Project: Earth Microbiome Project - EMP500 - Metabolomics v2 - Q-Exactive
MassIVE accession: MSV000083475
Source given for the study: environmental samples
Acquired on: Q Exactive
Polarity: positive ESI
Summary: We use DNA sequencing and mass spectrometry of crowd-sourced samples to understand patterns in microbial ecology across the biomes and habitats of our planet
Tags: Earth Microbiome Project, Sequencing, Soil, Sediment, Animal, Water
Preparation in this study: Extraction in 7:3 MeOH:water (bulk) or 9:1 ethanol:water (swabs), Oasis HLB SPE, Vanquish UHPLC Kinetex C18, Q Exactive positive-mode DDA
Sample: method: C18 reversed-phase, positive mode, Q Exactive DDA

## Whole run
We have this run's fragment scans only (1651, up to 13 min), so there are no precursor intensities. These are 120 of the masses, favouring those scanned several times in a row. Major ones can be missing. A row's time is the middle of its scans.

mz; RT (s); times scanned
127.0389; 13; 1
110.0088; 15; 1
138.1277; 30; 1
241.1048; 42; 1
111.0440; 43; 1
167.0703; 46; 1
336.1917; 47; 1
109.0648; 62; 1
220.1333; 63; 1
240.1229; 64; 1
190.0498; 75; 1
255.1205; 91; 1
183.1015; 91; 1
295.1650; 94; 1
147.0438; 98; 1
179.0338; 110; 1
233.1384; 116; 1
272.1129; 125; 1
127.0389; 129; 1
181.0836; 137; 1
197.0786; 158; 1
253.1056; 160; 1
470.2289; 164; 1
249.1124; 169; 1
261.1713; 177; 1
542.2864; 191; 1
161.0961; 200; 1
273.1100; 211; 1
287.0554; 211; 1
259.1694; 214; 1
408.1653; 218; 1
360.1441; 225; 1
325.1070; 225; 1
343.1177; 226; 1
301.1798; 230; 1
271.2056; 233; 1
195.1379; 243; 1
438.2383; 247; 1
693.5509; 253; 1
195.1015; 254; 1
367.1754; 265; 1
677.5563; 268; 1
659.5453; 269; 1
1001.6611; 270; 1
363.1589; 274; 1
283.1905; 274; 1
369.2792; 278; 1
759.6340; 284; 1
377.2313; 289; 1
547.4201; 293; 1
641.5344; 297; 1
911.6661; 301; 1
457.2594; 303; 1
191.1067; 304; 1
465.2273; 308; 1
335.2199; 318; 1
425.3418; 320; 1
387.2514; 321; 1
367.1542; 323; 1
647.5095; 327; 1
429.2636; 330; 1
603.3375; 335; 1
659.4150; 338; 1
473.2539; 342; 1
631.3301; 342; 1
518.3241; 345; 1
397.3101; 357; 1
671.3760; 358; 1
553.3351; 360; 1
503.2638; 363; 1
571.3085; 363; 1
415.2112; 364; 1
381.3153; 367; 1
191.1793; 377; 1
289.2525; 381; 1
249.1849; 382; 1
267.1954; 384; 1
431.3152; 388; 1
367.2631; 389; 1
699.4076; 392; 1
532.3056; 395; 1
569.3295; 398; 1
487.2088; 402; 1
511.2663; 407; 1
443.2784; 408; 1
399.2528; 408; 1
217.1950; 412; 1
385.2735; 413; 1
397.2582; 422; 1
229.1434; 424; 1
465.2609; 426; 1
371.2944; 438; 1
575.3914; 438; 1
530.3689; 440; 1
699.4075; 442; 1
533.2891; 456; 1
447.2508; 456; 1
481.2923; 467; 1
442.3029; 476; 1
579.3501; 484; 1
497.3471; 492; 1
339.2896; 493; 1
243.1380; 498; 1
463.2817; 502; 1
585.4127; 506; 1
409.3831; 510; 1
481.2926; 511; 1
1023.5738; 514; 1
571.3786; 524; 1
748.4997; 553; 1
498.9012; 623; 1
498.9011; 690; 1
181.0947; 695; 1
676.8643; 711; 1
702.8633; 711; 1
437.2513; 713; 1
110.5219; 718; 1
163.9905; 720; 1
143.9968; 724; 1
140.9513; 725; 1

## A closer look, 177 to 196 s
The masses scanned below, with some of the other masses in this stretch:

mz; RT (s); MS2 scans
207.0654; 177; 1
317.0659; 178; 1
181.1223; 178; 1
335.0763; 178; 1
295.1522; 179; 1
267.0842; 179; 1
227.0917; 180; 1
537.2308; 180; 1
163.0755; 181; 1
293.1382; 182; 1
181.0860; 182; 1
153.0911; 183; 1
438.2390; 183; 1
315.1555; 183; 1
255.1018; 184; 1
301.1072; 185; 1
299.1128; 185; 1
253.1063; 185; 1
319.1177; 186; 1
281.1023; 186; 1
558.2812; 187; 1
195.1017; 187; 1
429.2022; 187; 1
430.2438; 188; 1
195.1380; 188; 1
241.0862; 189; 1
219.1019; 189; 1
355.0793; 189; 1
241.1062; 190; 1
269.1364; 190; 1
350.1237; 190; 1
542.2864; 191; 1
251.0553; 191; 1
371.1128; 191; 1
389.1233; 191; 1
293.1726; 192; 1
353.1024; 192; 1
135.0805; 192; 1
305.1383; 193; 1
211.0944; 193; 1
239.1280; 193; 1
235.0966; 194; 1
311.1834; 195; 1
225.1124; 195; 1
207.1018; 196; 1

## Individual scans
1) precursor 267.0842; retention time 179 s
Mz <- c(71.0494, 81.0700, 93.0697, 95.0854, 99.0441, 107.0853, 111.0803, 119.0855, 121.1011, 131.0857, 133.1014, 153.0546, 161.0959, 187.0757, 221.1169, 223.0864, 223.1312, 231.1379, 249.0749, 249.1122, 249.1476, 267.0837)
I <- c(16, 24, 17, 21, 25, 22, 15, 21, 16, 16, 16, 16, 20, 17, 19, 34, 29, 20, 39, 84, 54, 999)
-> Small ions: 153.0546 C8H9O3+, 111.0803 C7H11O+, 107.0853 C8H11+, 99.0441 C5H7O2+, 95.0854 C7H11+, 93.0697 C7H9+, 81.0700 C6H9+, 71.0494 C4H7O+. No confident formula. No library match.

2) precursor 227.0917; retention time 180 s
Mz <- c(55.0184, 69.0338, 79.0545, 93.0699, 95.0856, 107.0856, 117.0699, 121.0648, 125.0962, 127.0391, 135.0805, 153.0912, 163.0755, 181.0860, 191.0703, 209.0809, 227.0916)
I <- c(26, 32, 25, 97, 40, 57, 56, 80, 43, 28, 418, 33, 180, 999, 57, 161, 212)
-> Likely formula C11H14O5 ([M+H]+, ion C11H15O5+).
Assigned peaks:
93.0699: C7H9+ (loss of C4H6O5)
95.0856: C7H11+ (loss of C4H4O5)
107.0856: C8H11+ (loss of C3H4O5)
117.0699: C9H9+ (loss of C2H6O5)
121.0648: C8H9O+ (loss of C3H6O4)
125.0962: C8H13O+ (loss of C3H2O4)
135.0805: C9H11O+ (loss of C2H4O4)
163.0755: C10H11O2+ (loss of CH2O2 + H2O)
181.0860: C10H13O3+ (loss of CH2O2)
191.0703: C11H11O3+ (loss of 2 H2O)
209.0809: C11H13O4+ (loss of H2O)
227.0916: precursor

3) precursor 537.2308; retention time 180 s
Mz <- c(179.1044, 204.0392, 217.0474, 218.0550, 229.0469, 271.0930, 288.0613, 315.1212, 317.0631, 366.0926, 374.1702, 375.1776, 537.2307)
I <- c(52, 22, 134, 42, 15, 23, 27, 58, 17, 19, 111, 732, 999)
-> Likely formula C25H38O11 ([M+Na]+, ion C25H38NaO11+). Class: Organooxygen compounds.
Assigned peaks:
179.1044: C9H16NaO2+
217.0474: C10H10NaO4+
315.1212: C16H20NaO5+
374.1702: C19H27NaO6+•
375.1776: C19H28NaO6+ (loss of C6H10O5)
537.2307: precursor

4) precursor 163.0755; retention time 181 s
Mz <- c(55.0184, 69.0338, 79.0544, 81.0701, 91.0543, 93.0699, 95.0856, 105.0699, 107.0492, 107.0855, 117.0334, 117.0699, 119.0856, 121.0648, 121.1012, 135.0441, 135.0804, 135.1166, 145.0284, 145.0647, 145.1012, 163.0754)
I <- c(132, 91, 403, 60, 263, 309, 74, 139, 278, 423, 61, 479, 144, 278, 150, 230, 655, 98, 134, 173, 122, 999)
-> Ion formula C10H11O2+; adduct and structure open.
Assigned peaks:
55.0184: C3H3O+ (loss of C7H8O)
69.0338: C4H5O+ (loss of C6H6O)
79.0544: C6H7+ (loss of C4H4O2)
81.0701: C6H9+ (loss of C4H2O2)
91.0543: C7H7+ (loss of C3H4O2)
93.0699: C7H9+ (loss of C3H2O2)
105.0699: C8H9+ (loss of C2H2O2)
107.0492: C7H7O+ (loss of C3H4O)
107.0855: C8H11+ (loss of C2O2)
117.0334: C8H5O+ (loss of C2H6O)
117.0699: C9H9+ (loss of CH2O2)
119.0856: C9H11+ (loss of CO2)
121.0648: C8H9O+ (loss of C2H2O)
135.0441: C8H7O2+ (loss of C2H4)
135.0804: C9H11O+ (loss of CO)
145.0647: C10H9O+ (loss of H2O)
163.0754: precursor

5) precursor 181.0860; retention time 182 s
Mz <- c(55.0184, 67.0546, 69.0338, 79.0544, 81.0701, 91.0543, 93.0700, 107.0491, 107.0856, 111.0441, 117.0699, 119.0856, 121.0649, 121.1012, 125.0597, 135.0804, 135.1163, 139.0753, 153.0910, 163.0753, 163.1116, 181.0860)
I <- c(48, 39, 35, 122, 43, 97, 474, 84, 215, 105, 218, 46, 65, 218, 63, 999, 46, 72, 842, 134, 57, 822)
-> Ion formula C10H13O3+; adduct and structure open.
Assigned peaks:
55.0184: C3H3O+ (loss of C7H10O2)
79.0544: C6H7+ (loss of C4H6O3)
81.0701: C6H9+ (loss of C4H4O3)
91.0543: C7H7+ (loss of C3H6O3)
93.0700: C7H9+ (loss of C3H4O3)
107.0491: C7H7O+ (loss of C3H6O2)
107.0856: C8H11+ (loss of C2H2O3)
111.0441: C6H7O2+ (loss of C4H6O)
117.0699: C9H9+ (loss of CH2O2 + H2O)
119.0856: C9H11+ (loss of CH2O3)
121.0649: C8H9O+ (loss of C2H4O2)
125.0597: C7H9O2+ (loss of C3H4O)
135.0804: C9H11O+ (loss of CH2O2)
139.0753: C8H11O2+ (loss of C2H2O)
153.0910: C9H13O2+ (loss of CO)
163.0753: C10H11O2+ (loss of H2O)
181.0860: precursor

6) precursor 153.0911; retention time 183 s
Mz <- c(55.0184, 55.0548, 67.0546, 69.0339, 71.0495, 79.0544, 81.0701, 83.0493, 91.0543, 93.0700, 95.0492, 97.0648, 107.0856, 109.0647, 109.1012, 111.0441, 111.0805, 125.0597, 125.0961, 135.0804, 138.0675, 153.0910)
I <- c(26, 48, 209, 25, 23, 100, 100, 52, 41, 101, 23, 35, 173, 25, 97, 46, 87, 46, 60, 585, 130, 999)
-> Ion formula C9H13O2+; adduct and structure open.
Assigned peaks:
55.0184: C3H3O+ (loss of C6H10O)
55.0548: C4H7+ (loss of C5H6O2)
67.0546: C5H7+ (loss of C4H6O2)
69.0339: C4H5O+ (loss of C5H8O)
79.0544: C6H7+ (loss of C3H6O2)
81.0701: C6H9+ (loss of C3H4O2)
83.0493: C5H7O+ (loss of C4H6O)
91.0543: C7H7+ (loss of C2H6O2)
93.0700: C7H9+ (loss of C2H4O2)
97.0648: C6H9O+ (loss of C3H4O)
107.0856: C8H11+ (loss of CH2O2)
109.0647: C7H9O+ (loss of C2H4O)
109.1012: C8H13+ (loss of CO2)
111.0441: C6H7O2+ (loss of C3H6)
111.0805: C7H11O+ (loss of C2H2O)
125.0597: C7H9O2+ (loss of C2H4)
125.0961: C8H13O+ (loss of CO)
135.0804: C9H11O+ (loss of H2O)
138.0675: C8H10O2+•
153.0910: precursor

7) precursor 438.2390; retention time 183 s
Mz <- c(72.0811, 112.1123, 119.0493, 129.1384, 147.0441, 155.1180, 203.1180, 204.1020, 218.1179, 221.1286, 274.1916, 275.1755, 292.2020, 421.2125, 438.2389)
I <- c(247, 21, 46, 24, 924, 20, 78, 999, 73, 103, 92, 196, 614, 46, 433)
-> Tentative: Dicoumaroyl Spermidine (C25H31N3O4, [M+H]+), O=C(C=Cc1ccc(O)cc1)NCCCCNCCCNC(=O)C=Cc1ccc(O)cc1, or a close isomer.
Assigned peaks:
72.0811: C4H10N+
119.0493: C8H7O+
129.1384: C7H17N2+
147.0441: C9H7O2+
203.1180: C12H15N2O+
204.1020: C12H14NO2+
221.1286: C12H17N2O2+
274.1916: C16H24N3O+ (loss of C9H8O3)
275.1755: C16H23N2O2+ (loss of C9H9NO2)
292.2020: C16H26N3O2+ (loss of C9H6O2)
421.2125: C25H29N2O4+ (loss of NH3)
438.2389: precursor

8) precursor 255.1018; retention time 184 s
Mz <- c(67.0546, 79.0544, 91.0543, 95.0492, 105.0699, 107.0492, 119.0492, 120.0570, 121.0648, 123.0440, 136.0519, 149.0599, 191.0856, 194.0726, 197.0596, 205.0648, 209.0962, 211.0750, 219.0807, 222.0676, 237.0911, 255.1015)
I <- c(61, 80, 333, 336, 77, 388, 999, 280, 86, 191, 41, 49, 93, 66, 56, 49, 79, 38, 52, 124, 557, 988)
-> Ion formula C16H15O3+; adduct and structure open.
Assigned peaks:
67.0546: C5H7+ (loss of C11H8O3)
79.0544: C6H7+ (loss of C10H8O3)
91.0543: C7H7+ (loss of C9H8O3)
95.0492: C6H7O+ (loss of C10H8O2)
105.0699: C8H9+ (loss of C8H6O3)
107.0492: C7H7O+ (loss of C9H8O2)
119.0492: C8H7O+ (loss of C8H8O2)
120.0570: C8H8O+•
121.0648: C8H9O+ (loss of C8H6O2)
123.0440: C7H7O2+ (loss of C9H8O)
149.0599: C9H9O2+ (loss of C7H6O)
191.0856: C15H11+ (loss of CH2O2 + H2O)
197.0596: C13H9O2+ (loss of C3H6O)
205.0648: C15H9O+
209.0962: C15H13O+ (loss of CH2O2)
219.0807: C16H11O+ (loss of 2 H2O)
222.0676: C15H10O2+•
237.0911: C16H13O2+ (loss of H2O)
255.1015: precursor

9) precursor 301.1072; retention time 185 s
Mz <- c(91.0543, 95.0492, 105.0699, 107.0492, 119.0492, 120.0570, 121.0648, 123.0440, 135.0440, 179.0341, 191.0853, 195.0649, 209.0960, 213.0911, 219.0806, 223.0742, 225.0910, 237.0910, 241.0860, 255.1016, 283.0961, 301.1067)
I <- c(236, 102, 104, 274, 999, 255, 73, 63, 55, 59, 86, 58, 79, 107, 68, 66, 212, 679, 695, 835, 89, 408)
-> Ion formula C17H17O5+; adduct and structure open.
Assigned peaks:
91.0543: C7H7+
95.0492: C6H7O+
105.0699: C8H9+ (loss of C9H8O5)
107.0492: C7H7O+ (loss of C10H10O4)
119.0492: C8H7O+ (loss of C9H10O4)
120.0570: C8H8O+•
121.0648: C8H9O+ (loss of C9H8O4)
123.0440: C7H7O2+ (loss of C10H10O3)
135.0440: C8H7O2+ (loss of C9H10O3)
179.0341: C9H7O4+ (loss of C8H10O)
191.0853: C15H11+ (loss of C2H6O5)
195.0649: C10H11O4+ (loss of C7H6O)
209.0960: C15H13O+ (loss of C2H4O4)
213.0911: C14H13O2+ (loss of C3H4O3)
219.0806: C16H11O+
225.0910: C15H13O2+ (loss of C2H4O3)
237.0910: C16H13O2+ (loss of CH2O2 + H2O)
241.0860: C15H13O3+ (loss of C2H4O2)
255.1016: C16H15O3+ (loss of CH2O2)
283.0961: C17H15O4+ (loss of H2O)
301.1067: precursor

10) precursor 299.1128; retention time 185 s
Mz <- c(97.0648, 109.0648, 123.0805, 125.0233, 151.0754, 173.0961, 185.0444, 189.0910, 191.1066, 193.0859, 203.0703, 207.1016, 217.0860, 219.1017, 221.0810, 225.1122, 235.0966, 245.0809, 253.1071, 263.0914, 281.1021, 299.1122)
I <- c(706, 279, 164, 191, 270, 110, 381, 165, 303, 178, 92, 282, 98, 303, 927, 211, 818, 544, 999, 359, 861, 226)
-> Likely formula C14H18O7 ([M+H]+, ion C14H19O7+).
Assigned peaks:
97.0648: C6H9O+
109.0648: C7H9O+ (loss of C7H10O6)
123.0805: C8H11O+ (loss of C6H8O6)
125.0233: C6H5O3+ (loss of C8H14O4)
151.0754: C9H11O2+ (loss of C5H8O5)
173.0961: C12H13O+ (loss of C2H6O6)
185.0444: C8H9O5+ (loss of C6H10O2)
189.0910: C12H13O2+ (loss of C2H6O5)
191.1066: C12H15O2+ (loss of C2H4O5)
193.0859: C11H13O3+ (loss of C3H6O4)
203.0703: C12H11O3+
207.1016: C12H15O3+ (loss of C2H4O4)
217.0860: C13H13O3+
219.1017: C13H15O3+ (loss of CH4O4)
221.0810: C12H13O4+ (loss of C2H6O3)
225.1122: C12H17O4+ (loss of C2H2O3)
235.0966: C13H15O4+ (loss of CH2O2 + H2O)
245.0809: C14H13O4+ (loss of 3 H2O)
253.1071: C13H17O5+ (loss of CH2O2)
263.0914: C14H15O5+ (loss of 2 H2O)
281.1021: C14H17O6+ (loss of H2O)
299.1122: precursor

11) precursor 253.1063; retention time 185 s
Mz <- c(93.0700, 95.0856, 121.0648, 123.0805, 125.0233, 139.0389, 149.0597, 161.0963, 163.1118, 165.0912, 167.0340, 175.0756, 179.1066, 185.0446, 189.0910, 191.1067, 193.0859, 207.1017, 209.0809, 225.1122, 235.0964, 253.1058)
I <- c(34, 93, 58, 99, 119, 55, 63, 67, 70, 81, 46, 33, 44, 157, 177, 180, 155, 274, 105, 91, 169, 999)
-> Ion formula C13H17O5+; adduct and structure open.
Assigned peaks:
93.0700: C7H9+ (loss of C6H8O5)
95.0856: C7H11+ (loss of C6H6O5)
121.0648: C8H9O+ (loss of C5H8O4)
123.0805: C8H11O+ (loss of C5H6O4)
125.0233: C6H5O3+ (loss of C7H12O2)
139.0389: C7H7O3+ (loss of C6H10O2)
149.0597: C9H9O2+ (loss of C4H8O3)
161.0963: C11H13O+ (loss of C2H4O4)
163.1118: C11H15O+ (loss of C2H2O4)
165.0912: C10H13O2+ (loss of C3H4O3)
167.0340: C8H7O4+ (loss of C5H10O)
175.0756: C11H11O2+ (loss of C2H6O3)
179.1066: C11H15O2+ (loss of C2H2O3)
185.0446: C8H9O5+ (loss of C5H8)
189.0910: C12H13O2+ (loss of CH2O2 + H2O)
191.1067: C12H15O2+ (loss of CH2O3)
193.0859: C11H13O3+ (loss of C2H4O2)
207.1017: C12H15O3+ (loss of CH2O2)
209.0809: C11H13O4+ (loss of C2H4O)
225.1122: C12H17O4+ (loss of CO)
235.0964: C13H15O4+ (loss of H2O)
253.1058: precursor

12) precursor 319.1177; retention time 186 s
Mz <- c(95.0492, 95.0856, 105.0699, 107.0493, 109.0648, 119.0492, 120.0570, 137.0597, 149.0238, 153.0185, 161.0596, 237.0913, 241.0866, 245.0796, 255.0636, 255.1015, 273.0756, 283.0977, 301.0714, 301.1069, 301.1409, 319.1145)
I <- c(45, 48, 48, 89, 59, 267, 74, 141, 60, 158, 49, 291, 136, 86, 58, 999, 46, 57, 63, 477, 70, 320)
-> Likely formula C17H18O6 ([M+H]+, ion C17H19O6+).
Assigned peaks:
95.0492: C6H7O+
95.0856: C7H11+
105.0699: C8H9+
107.0493: C7H7O+
109.0648: C7H9O+
119.0492: C8H7O+
137.0597: C8H9O2+ (loss of C9H10O4)
149.0238: C8H5O3+ (loss of C9H14O3)
153.0185: C7H5O4+ (loss of C10H14O2)
161.0596: C10H9O2+ (loss of C7H10O4)
237.0913: C16H13O2+
241.0866: C15H13O3+ (loss of C2H6O3)
255.1015: C16H15O3+ (loss of CH2O2 + H2O)
273.0756: C15H13O5+ (loss of C2H6O)
301.1069: C17H17O5+ (loss of H2O)
319.1145: precursor

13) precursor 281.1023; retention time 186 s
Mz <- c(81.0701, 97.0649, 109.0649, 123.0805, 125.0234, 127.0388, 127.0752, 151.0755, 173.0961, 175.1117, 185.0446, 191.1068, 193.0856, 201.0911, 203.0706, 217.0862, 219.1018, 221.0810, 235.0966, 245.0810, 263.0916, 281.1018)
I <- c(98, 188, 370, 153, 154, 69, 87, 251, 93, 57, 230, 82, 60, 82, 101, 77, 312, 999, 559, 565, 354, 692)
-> Elutes with scan 10, and the two masses fit one molecule, C14H18O7, as [M+H]+ there and [M+H-H2O]+ here. So this ion is probably C14H17O6+.
Assigned peaks:
81.0701: C6H9+
97.0649: C6H9O+ (loss of C8H8O5)
109.0649: C7H9O+ (loss of C7H8O5)
123.0805: C8H11O+ (loss of C6H6O5)
125.0234: C6H5O3+ (loss of C8H12O3)
127.0388: C6H7O3+ (loss of C8H10O3)
127.0752: C7H11O2+ (loss of C7H6O4)
151.0755: C9H11O2+ (loss of C5H6O4)
173.0961: C12H13O+ (loss of C2H4O5)
175.1117: C12H15O+ (loss of C2H2O5)
185.0446: C8H9O5+ (loss of C6H8O)
191.1068: C12H15O2+ (loss of C2H2O4)
193.0856: C11H13O3+ (loss of C3H4O3)
201.0911: C13H13O2+ (loss of CH4O4)
203.0706: C12H11O3+ (loss of C2H6O3)
217.0862: C13H13O3+ (loss of CH2O2 + H2O)
219.1018: C13H15O3+ (loss of CH2O3)
221.0810: C12H13O4+ (loss of C2H4O2)
235.0966: C13H15O4+ (loss of CH2O2)
245.0810: C14H13O4+ (loss of 2 H2O)
263.0916: C14H15O5+ (loss of H2O)
281.1018: precursor

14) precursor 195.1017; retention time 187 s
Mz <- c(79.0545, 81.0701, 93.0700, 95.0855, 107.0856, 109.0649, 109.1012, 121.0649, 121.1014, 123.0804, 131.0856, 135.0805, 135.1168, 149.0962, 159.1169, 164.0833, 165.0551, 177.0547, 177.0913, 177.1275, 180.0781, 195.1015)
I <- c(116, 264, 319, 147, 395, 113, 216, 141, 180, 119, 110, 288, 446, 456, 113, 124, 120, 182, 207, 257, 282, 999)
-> Ion formula C11H15O3+; adduct and structure open.
Assigned peaks:
79.0545: C6H7+ (loss of C5H8O3)
81.0701: C6H9+ (loss of C5H6O3)
93.0700: C7H9+ (loss of C4H6O3)
95.0855: C7H11+ (loss of C4H4O3)
107.0856: C8H11+ (loss of C3H4O3)
109.0649: C7H9O+ (loss of C4H6O2)
109.1012: C8H13+ (loss of C3H2O3)
121.0649: C8H9O+ (loss of C3H6O2)
123.0804: C8H11O+ (loss of C3H4O2)
131.0856: C10H11+ (loss of CH2O2 + H2O)
135.0805: C9H11O+ (loss of C2H4O2)
149.0962: C10H13O+ (loss of CH2O2)
164.0833: C10H12O2+•
165.0551: C9H9O3+ (loss of C2H6)
177.0913: C11H13O2+ (loss of H2O)
180.0781: C10H12O3+•
195.1015: precursor

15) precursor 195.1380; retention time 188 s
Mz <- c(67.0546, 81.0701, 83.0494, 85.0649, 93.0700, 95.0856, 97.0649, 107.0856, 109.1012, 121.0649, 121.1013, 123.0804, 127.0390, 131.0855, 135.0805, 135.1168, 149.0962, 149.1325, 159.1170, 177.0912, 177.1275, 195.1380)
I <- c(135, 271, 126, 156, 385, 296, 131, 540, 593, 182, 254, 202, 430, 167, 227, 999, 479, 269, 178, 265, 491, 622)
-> Ion formula C12H19O2+; adduct and structure open.
Assigned peaks:
67.0546: C5H7+ (loss of C7H12O2)
81.0701: C6H9+ (loss of C6H10O2)
83.0494: C5H7O+ (loss of C7H12O)
85.0649: C5H9O+ (loss of C7H10O)
93.0700: C7H9+ (loss of C5H10O2)
95.0856: C7H11+ (loss of C5H8O2)
97.0649: C6H9O+ (loss of C6H10O)
107.0856: C8H11+ (loss of C4H8O2)
109.1012: C8H13+ (loss of C4H6O2)
121.0649: C8H9O+ (loss of C4H10O)
123.0804: C8H11O+ (loss of C4H8O)
131.0855: C10H11+
135.0805: C9H11O+ (loss of C3H8O)
149.0962: C10H13O+ (loss of C2H6O)
149.1325: C11H17+ (loss of CH2O2)
177.1275: C12H17O+ (loss of H2O)
195.1380: precursor

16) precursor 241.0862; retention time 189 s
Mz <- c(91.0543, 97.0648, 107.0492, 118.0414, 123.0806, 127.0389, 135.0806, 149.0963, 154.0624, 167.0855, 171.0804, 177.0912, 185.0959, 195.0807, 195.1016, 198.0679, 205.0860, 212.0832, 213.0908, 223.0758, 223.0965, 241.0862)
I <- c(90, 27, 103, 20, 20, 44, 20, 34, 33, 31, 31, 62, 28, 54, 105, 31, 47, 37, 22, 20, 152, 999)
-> Tentative composition C15H13O3+.

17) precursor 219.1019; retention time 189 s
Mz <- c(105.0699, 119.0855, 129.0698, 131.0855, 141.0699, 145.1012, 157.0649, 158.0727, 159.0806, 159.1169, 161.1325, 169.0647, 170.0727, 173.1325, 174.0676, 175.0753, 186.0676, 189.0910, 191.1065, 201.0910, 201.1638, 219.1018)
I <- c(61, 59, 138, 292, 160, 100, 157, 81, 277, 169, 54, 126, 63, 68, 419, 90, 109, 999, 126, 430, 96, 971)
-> Ion formula C13H15O3+; adduct and structure open.
Assigned peaks:
105.0699: C8H9+ (loss of C5H6O3)
119.0855: C9H11+ (loss of C4H4O3)
129.0698: C10H9+ (loss of C3H6O3)
131.0855: C10H11+ (loss of C3H4O3)
141.0699: C11H9+ (loss of C2H6O3)
157.0649: C11H9O+ (loss of C2H6O2)
159.0806: C11H11O+ (loss of C2H4O2)
169.0647: C12H9O+
174.0676: C11H10O2+•
175.0753: C11H11O2+ (loss of C2H4O)
186.0676: C12H10O2+•
189.0910: C12H13O2+ (loss of CH2O)
191.1065: C12H15O2+ (loss of CO)
201.0910: C13H13O2+ (loss of H2O)
219.1018: precursor

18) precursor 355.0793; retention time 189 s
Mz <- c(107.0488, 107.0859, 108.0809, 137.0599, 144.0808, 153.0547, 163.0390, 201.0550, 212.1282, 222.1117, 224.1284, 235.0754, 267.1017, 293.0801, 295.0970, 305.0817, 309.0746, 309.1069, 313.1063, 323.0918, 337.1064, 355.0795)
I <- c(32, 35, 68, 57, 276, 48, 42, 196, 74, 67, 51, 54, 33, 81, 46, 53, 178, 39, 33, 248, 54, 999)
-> Mass differences fit CH2O2 to 309.0746. Small ions: 153.0547 C8H9O3+, 144.0808 C10H10N+, 137.0599 C8H9O2+, 108.0809 C7H10N+, 107.0859 C8H11+, 107.0488 C7H7O+. No confident formula. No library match.

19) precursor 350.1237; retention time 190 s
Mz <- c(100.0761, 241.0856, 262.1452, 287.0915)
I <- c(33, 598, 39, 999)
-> Ion formula C17H20NO7+; adduct and structure open.
Assigned peaks:
241.0856: C15H13O3+ (loss of C2H7NO4)
287.0915: C16H15O5+ (loss of CH5NO2)

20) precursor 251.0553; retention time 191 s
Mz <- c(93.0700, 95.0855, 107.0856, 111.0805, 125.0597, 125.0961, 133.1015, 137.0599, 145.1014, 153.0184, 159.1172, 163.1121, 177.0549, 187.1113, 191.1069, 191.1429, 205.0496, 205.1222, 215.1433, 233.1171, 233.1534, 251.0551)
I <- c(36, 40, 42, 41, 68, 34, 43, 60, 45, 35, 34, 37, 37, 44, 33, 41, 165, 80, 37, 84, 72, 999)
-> Tentative composition C12H11O6+.

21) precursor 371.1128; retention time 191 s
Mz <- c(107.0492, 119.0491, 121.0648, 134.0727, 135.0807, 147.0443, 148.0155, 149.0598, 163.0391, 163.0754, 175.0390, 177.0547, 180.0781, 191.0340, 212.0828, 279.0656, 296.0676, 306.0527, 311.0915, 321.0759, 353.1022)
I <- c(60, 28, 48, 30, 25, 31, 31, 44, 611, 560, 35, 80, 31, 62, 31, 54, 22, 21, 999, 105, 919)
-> Likely formula C20H18O7 ([M+H]+, ion C20H19O7+).
Assigned peaks:
107.0492: C7H7O+
121.0648: C8H9O+
149.0598: C9H9O2+
163.0391: C9H7O3+
163.0754: C10H11O2+
177.0547: C10H9O3+ (loss of C10H10O4)
191.0340: C10H7O4+ (loss of C10H12O3)
279.0656: C17H11O4+ (loss of C3H8O3)
311.0915: C18H15O5+ (loss of C2H4O2)
321.0759: C19H13O5+
353.1022: C20H17O6+ (loss of H2O)

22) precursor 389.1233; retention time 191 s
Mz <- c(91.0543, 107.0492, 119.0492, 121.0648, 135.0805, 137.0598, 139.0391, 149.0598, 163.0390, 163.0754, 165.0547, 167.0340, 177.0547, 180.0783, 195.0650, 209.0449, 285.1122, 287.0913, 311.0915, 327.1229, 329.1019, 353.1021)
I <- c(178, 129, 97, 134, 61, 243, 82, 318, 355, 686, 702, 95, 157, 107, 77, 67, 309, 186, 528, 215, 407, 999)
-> Ion formula C20H21O8+; adduct and structure open.
Assigned peaks:
91.0543: C7H7+
107.0492: C7H7O+
119.0492: C8H7O+
121.0648: C8H9O+
135.0805: C9H11O+
137.0598: C8H9O2+
139.0391: C7H7O3+
149.0598: C9H9O2+
163.0390: C9H7O3+
163.0754: C10H11O2+
165.0547: C9H9O3+
167.0340: C8H7O4+
177.0547: C10H9O3+
180.0783: C10H12O3+•
195.0650: C10H11O4+ (loss of C10H10O4)
209.0449: C10H9O5+ (loss of C10H12O3)
285.1122: C17H17O4+ (loss of C3H4O4)
287.0913: C16H15O5+ (loss of C4H6O3)
311.0915: C18H15O5+ (loss of C2H6O3)
327.1229: C19H19O5+ (loss of CH2O3)
329.1019: C18H17O6+ (loss of C2H4O2)
353.1021: C20H17O6+ (loss of 2 H2O)

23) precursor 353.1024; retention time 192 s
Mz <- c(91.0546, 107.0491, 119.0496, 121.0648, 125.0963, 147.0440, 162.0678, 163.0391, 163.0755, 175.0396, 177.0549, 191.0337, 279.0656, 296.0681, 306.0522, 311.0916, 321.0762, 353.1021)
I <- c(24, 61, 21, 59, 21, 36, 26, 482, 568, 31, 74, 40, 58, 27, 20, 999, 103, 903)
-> Elutes with scan 21, and the two masses fit one molecule, C20H18O7, as [M+H]+ there and [M+H-H2O]+ here. That would make the ion C20H17O6+.
Assigned peaks:
107.0491: C7H7O+
121.0648: C8H9O+
163.0391: C9H7O3+ (loss of C11H10O3)
163.0755: C10H11O2+ (loss of C10H6O4)
177.0549: C10H9O3+ (loss of C10H8O3)
191.0337: C10H7O4+ (loss of C10H10O2)
279.0656: C17H11O4+ (loss of C3H6O2)
311.0916: C18H15O5+ (loss of C2H2O)
321.0762: C19H13O5+ (loss of CH4O)
353.1021: precursor

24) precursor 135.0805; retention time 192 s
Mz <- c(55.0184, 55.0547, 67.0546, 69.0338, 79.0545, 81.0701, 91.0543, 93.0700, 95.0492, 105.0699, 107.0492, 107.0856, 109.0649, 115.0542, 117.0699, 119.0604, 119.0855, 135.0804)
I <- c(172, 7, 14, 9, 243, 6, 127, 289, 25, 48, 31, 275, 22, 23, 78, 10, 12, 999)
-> Ion formula C9H11O+; adduct and structure open.
Assigned peaks:
55.0184: C3H3O+ (loss of C6H8)
67.0546: C5H7+ (loss of C4H4O)
79.0545: C6H7+ (loss of C3H4O)
91.0543: C7H7+ (loss of C2H4O)
93.0700: C7H9+ (loss of C2H2O)
95.0492: C6H7O+ (loss of C3H4)
105.0699: C8H9+ (loss of CH2O)
107.0492: C7H7O+ (loss of C2H4)
107.0856: C8H11+ (loss of CO)
109.0649: C7H9O+ (loss of C2H2)
117.0699: C9H9+ (loss of H2O)
135.0804: precursor

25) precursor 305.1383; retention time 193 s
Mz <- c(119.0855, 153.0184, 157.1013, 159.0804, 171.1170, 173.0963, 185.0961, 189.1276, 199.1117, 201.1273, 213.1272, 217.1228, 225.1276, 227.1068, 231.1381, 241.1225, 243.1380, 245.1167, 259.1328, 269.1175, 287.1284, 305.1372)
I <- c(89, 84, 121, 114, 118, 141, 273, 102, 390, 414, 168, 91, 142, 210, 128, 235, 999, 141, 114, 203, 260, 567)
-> Ion formula C17H21O5+; adduct and structure open.
Assigned peaks:
119.0855: C9H11+ (loss of C8H10O5)
153.0184: C7H5O4+ (loss of C10H16O)
157.1013: C12H13+ (loss of C5H8O5)
159.0804: C11H11O+ (loss of C6H10O4)
171.1170: C13H15+ (loss of C4H6O5)
173.0963: C12H13O+ (loss of C5H8O4)
185.0961: C13H13O+ (loss of C4H8O4)
189.1276: C13H17O+ (loss of C4H4O4)
199.1117: C14H15O+ (loss of C3H6O4)
201.1273: C14H17O+ (loss of C3H4O4)
213.1272: C15H17O+ (loss of C2H4O4)
217.1228: C14H17O2+ (loss of C3H4O3)
225.1276: C16H17O+ (loss of CH4O4)
227.1068: C15H15O2+ (loss of C2H6O3)
231.1381: C15H19O2+ (loss of C2H2O3)
241.1225: C16H17O2+ (loss of CH2O2 + H2O)
243.1380: C16H19O2+ (loss of CH2O3)
245.1167: C15H17O3+ (loss of C2H4O2)
259.1328: C16H19O3+ (loss of CH2O2)
269.1175: C17H17O3+ (loss of 2 H2O)
287.1284: C17H19O4+ (loss of H2O)
305.1372: precursor

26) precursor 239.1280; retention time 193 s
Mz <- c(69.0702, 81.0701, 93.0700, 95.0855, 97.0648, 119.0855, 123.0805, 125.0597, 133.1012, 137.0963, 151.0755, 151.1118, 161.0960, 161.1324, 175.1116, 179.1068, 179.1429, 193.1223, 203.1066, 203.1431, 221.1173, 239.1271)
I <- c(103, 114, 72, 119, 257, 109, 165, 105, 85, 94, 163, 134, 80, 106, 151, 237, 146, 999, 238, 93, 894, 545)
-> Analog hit: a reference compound | CC(C(=O)O)=C1CCC2(C)CCC(=O)C(C)C2C1=O | [M+H]+ | delta -26.0157 | -C2H2. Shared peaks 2, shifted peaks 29. Formula C13H18O4, [M+H]+. The formula is firmer than the structure.
Assigned peaks:
69.0702: C5H9+ (loss of C8H10O4)
81.0701: C6H9+ (loss of C7H10O4)
93.0700: C7H9+ (loss of C6H10O4)
95.0855: C7H11+ (loss of C6H8O4)
97.0648: C6H9O+ (loss of C7H10O3)
119.0855: C9H11+ (loss of C4H8O4)
123.0805: C8H11O+ (loss of C5H8O3)
125.0597: C7H9O2+ (loss of C6H10O2)
137.0963: C9H13O+ (loss of C4H6O3)
151.0755: C9H11O2+ (loss of C4H8O2)
151.1118: C10H15O+ (loss of C3H4O3)
161.0960: C11H13O+ (loss of C2H6O3)
175.1116: C12H15O+ (loss of CH2O2 + H2O)
179.1068: C11H15O2+ (loss of C2H4O2)
193.1223: C12H17O2+ (loss of CH2O2)
203.1066: C13H15O2+ (loss of 2 H2O)
221.1173: C13H17O3+ (loss of H2O)
239.1271: precursor

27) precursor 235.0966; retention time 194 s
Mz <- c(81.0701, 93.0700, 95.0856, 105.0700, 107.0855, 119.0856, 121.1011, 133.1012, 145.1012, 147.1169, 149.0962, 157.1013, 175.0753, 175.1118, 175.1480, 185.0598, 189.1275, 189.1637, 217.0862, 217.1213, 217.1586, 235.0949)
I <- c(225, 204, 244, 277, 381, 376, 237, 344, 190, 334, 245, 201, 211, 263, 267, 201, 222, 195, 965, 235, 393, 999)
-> Mass differences fit H2O to 217.0862, C2H4O2 to 175.0753, C3H2O3 to 149.0962. Small ions: 157.1013 C12H13+, 149.0962 C10H13O+, 147.1169 C11H15+, 119.0856 C9H11+, 107.0855 C8H11+, 105.0700 C8H9+, 95.0856 C7H11+, 93.0700 C7H9+, 81.0701 C6H9+. No confident formula. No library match.

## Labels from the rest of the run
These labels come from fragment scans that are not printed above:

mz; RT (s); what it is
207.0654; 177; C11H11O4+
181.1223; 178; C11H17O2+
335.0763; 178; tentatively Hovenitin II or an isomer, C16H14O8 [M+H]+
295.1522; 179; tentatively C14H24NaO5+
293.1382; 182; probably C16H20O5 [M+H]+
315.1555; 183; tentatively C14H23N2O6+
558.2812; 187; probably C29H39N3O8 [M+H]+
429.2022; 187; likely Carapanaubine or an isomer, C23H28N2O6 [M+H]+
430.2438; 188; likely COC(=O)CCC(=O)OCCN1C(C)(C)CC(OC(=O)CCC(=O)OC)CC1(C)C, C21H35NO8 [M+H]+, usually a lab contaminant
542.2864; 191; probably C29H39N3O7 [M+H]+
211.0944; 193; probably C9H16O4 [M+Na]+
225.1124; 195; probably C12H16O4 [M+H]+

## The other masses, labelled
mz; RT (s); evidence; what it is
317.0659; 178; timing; probably [M+H-H2O]+ of the molecule that gives 335.0763 (tentatively Hovenitin II or an isomer)
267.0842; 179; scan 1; unassigned
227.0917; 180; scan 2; probably C11H14O5 [M+H]+
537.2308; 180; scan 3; probably C25H38O11 [M+Na]+
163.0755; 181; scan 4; C10H11O2+
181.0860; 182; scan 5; C10H13O3+
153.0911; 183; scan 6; C9H13O2+
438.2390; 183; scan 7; tentatively Dicoumaroyl Spermidine or an isomer, C25H31N3O4 [M+H]+
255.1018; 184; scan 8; C16H15O3+
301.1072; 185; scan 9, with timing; probably [M+H-H2O]+ of the molecule that gives 319.1177 (C17H18O6)
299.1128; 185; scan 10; probably C14H18O7 [M+H]+
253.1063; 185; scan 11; C13H17O5+
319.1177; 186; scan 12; probably C17H18O6 [M+H]+
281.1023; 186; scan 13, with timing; probably [M+H-H2O]+ of the molecule that gives 299.1128 (C14H18O7)
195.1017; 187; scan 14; C11H15O3+
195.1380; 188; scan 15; C12H19O2+
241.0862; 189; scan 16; tentatively C15H13O3+
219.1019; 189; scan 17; C13H15O3+
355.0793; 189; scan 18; unassigned
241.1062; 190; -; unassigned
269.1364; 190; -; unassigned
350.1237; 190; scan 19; C17H20NO7+
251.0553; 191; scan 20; tentatively C12H11O6+
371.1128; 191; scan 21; probably C20H18O7 [M+H]+
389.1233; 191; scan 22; C20H21O8+
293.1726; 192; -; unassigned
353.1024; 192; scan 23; C20H17O6+
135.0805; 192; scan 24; C9H11O+
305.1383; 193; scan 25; C17H21O5+
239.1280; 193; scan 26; probably C13H18O4 [M+H]+
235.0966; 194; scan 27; unassigned
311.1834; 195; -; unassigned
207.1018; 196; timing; probably [M+H-H2O]+ of the molecule that gives 225.1124 (C12H16O4)

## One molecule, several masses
- At 178 s, 2 masses probably come from one molecule, tentatively Hovenitin II or an isomer (C16H14O8): 335.0763 [M+H]+ and 317.0659 [M+H-H2O]+.
- At 185 s, 2 masses probably come from one molecule, C14H18O7: 299.1128 [M+H]+ and 281.1023 [M+H-H2O]+.
- At 186 s, 2 masses probably come from one molecule, C17H18O6: 319.1177 [M+H]+ and 301.1072 [M+H-H2O]+.
- At 195 s, 2 masses probably come from one molecule, C12H16O4: 225.1124 [M+H]+ and 207.1018 [M+H-H2O]+.